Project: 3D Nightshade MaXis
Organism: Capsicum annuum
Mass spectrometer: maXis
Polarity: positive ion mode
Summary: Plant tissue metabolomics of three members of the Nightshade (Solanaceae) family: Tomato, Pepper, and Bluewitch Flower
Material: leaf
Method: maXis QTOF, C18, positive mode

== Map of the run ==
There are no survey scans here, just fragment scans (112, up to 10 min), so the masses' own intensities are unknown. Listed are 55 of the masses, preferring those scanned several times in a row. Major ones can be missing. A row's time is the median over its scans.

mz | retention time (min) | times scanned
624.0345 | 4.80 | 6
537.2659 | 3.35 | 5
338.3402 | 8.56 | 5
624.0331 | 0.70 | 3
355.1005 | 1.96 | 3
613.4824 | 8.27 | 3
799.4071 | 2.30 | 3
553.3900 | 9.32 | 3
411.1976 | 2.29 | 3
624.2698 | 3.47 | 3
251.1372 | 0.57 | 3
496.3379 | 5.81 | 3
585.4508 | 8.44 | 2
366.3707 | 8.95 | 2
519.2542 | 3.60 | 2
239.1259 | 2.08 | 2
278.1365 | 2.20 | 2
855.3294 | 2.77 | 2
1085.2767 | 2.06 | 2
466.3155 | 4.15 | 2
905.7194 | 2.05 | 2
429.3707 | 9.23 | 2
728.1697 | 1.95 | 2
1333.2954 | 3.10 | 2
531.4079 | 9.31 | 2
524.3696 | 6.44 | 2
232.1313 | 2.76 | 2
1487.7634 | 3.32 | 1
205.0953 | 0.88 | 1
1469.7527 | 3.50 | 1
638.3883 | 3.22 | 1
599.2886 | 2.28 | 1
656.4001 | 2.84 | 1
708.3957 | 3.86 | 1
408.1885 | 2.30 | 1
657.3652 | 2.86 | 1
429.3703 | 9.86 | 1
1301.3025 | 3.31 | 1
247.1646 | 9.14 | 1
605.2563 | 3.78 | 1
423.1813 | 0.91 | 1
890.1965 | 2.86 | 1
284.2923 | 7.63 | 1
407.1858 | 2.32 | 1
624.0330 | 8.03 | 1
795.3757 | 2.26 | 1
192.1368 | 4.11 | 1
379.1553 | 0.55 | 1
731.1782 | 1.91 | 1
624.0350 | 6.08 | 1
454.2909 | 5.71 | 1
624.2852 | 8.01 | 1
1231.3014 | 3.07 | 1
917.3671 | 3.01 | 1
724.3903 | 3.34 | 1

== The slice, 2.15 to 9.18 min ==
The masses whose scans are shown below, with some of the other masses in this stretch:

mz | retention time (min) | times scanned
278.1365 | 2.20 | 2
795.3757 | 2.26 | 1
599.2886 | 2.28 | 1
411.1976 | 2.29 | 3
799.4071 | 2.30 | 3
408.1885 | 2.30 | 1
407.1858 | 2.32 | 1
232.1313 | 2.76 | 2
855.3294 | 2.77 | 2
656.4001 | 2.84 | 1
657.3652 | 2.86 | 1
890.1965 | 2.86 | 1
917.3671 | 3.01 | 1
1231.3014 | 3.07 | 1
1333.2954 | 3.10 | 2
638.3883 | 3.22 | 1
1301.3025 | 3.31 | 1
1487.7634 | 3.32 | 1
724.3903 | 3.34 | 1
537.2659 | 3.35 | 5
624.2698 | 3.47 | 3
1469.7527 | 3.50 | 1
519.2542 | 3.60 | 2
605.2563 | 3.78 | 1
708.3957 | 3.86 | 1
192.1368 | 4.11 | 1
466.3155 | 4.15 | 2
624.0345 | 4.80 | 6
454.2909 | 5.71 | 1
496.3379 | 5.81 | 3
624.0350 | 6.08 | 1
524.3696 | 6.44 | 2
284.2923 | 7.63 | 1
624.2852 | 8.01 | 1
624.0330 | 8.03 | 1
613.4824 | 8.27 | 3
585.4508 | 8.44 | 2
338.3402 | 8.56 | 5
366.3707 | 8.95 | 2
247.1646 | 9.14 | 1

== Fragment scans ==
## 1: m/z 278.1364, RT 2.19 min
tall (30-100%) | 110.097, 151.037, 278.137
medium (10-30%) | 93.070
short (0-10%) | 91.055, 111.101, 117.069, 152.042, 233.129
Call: [M+H]+ of C15H19NO4; best candidate, uncertain: Convolidine, COc1cc(C(=O)OC2CC3CCC(C2)N3)ccc1O.

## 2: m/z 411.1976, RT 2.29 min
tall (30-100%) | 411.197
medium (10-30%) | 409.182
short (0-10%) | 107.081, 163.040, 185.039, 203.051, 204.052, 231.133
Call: Ion formula probably C19H32NaO8+. This scan alone may not settle the call.

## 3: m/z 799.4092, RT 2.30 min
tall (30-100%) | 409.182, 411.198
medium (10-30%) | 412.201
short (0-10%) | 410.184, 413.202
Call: Ion formula probably C38H64NaO16+.

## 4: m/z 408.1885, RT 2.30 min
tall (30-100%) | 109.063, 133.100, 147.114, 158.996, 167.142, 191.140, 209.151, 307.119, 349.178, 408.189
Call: Formula: undetermined. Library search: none.

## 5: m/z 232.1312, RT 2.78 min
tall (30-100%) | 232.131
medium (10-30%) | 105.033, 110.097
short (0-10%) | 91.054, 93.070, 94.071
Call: Likely [(1R,5S)-8-azabicyclo[3.2.1]octan-3-yl] benzoate, O=C(OC1CC2CCC(C1)N2)c1ccccc1 (C14H17NO2, [M+H]+).
Peaks:
  91.054 C7H7+
  93.070 C7H9+
  105.033 C7H5O+ benzoyl
  110.097 C7H12N+
  232.131 C14H18NO2+ precursor
Possible structures for C14H17NO2 [M+H]+ (probability):
  [(1R,5S)-8-azabicyclo[3.2.1]octan-3-yl] benzoate, O=C(OC1CC2CCC(C1)N2)c1ccccc1 (0.70)
  something else (0.30)

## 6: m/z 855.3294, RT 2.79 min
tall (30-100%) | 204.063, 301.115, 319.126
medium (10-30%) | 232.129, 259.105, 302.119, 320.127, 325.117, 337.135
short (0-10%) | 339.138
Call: Likely formula C41H50N4O16 ([M+H]+, ion C41H51N4O16+).
Peaks:
  232.129 C9H18N3O4+

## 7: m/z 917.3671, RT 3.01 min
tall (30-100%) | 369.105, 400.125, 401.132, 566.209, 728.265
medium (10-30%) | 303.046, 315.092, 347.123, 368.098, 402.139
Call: Ion formula probably C42H61O22+. Another ion of the same compound would help confirm this.
Peaks:
  315.092 C10H19O11+
  369.105 C13H21O12+

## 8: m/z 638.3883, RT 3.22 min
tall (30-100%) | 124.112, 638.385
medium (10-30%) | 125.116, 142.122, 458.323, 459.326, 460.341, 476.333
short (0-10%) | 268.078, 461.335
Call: Neutral losses: C6H10O5 to 476.333, C6H12O6 to 458.323. Low-mass fragments fit 124.112 C8H14N+. Ranked ion formulas (unconfirmed): C34H56NO10+ 0.14. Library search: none.

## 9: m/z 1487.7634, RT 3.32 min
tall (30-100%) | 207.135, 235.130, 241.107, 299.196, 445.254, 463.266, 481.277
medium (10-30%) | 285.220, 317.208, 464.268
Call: Formula: undetermined. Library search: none.

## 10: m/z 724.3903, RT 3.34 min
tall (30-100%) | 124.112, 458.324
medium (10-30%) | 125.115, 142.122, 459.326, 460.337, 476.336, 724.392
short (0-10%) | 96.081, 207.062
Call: Ion formula probably C37H58NO13+.
Peaks:
  96.081 C6H10N+
  124.112 C8H14N+
  142.122 C8H16NO+
  476.336 C28H46NO5+
  724.392 C37H58NO13+ precursor

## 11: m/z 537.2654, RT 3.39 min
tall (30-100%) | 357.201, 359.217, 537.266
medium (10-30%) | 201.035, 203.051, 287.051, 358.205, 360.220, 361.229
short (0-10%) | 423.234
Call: Likely formula C26H42O10 ([M+Na]+, ion C26H42NaO10+).
Peaks:
  203.051 C6H12NaO6+
  357.201 C20H30NaO4+
  359.217 C20H32NaO4+
  423.234 C21H36NaO7+
  537.266 C26H42NaO10+ precursor

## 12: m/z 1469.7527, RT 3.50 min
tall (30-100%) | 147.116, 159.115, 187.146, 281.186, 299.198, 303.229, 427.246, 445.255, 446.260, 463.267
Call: Formula: undetermined. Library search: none.

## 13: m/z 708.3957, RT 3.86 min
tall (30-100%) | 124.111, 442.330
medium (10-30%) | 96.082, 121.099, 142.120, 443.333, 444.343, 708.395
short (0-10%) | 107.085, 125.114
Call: Ion formula probably C37H58NO12+.
Peaks:
  96.082 C6H10N+
  107.085 C8H11+
  124.111 C8H14N+
  442.330 C28H44NO3+
  708.395 C37H58NO12+ precursor

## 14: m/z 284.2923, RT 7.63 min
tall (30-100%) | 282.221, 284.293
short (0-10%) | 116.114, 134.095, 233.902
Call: Ion formula probably C18H38NO+.

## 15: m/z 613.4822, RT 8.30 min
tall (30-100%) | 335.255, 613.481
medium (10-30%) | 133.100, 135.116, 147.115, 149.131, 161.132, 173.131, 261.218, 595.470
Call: The ion is C39H65O5+.

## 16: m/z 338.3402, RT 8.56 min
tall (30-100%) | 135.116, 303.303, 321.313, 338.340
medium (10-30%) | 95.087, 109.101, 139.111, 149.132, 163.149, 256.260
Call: Tentatively the lipid FA 22:1 amide (C22H43NO, [M+H]+).
Peaks:
  109.101 C8H13+
  135.116 C10H15+
  139.111 C9H15O+
  149.132 C11H17+
  163.149 C12H19+
  303.303 C22H39+ (loss of H2O + NH3)
  321.313 C22H41O+ (loss of NH3)
  338.340 C22H44NO+ precursor

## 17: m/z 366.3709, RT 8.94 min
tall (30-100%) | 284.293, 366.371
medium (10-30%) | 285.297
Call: [M+H]+ of C24H47NO; a weak lead is N-cyclohexyloctadecanamide, CCCCCCCCCCCCCCCCCC(=O)NC1CCCCC1 or something close to it.
Peaks:
  284.293 C18H38NO+ (loss of C6H10)
  366.371 C24H48NO+ precursor

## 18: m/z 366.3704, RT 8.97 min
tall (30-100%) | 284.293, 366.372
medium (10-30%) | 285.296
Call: [M+H]+ of C24H47NO; a weak lead is N-cyclohexyloctadecanamide, CCCCCCCCCCCCCCCCCC(=O)NC1CCCCC1 or something close to it.
Peaks:
  284.293 C18H38NO+ (loss of C6H10)
  366.372 C24H48NO+ precursor

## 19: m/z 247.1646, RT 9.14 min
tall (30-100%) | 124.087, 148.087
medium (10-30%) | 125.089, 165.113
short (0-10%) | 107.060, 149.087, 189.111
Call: Ion formula probably C12H19N6+.
Peaks:
  107.060 C6H7N2+
  124.087 C6H10N3+
  148.087 C8H10N3+ (loss of C4H9N3)
  165.113 C8H13N4+ (loss of C4H6N2)

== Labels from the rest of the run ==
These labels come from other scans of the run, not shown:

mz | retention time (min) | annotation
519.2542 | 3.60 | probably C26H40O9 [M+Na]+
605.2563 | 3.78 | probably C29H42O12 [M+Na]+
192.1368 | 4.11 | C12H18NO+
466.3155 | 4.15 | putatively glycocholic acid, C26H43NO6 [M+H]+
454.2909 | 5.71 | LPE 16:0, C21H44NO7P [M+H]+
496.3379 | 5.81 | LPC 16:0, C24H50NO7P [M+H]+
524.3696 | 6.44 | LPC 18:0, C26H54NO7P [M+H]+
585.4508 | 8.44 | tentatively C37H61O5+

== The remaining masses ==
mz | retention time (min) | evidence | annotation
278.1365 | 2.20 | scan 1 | tentatively Convolidine, C15H19NO4 [M+H]+
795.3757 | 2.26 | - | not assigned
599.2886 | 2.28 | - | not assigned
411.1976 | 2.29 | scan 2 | tentatively C19H32NaO8+
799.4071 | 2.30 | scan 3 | tentatively C38H64NaO16+
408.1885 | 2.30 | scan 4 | not assigned
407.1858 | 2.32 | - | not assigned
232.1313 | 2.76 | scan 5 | likely [(1R,5S)-8-azabicyclo[3.2.1]octan-3-yl] benzoate, C14H17NO2 [M+H]+
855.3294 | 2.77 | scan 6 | probably C41H50N4O16 [M+H]+
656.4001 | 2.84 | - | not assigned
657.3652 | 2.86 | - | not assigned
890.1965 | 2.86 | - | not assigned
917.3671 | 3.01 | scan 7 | tentatively C42H61O22+
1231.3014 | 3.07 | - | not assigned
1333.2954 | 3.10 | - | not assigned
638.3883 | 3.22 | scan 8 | not assigned
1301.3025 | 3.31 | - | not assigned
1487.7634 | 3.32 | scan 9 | not assigned
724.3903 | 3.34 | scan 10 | tentatively C37H58NO13+
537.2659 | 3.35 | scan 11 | probably C26H42O10 [M+Na]+
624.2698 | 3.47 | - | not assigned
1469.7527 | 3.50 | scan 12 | not assigned
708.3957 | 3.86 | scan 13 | tentatively C37H58NO12+
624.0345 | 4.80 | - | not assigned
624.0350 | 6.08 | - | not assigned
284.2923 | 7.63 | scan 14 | tentatively C18H38NO+
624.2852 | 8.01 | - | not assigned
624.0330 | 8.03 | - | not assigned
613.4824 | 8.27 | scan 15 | probably C39H65O5+
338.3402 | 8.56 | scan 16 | tentatively FA 22:1 amide, C22H43NO [M+H]+, usually a lab contaminant
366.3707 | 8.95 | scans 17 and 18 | tentatively N-cyclohexyloctadecanamide or an isomer, C24H47NO [M+H]+, usually a lab contaminant
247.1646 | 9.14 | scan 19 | tentatively C12H19N6+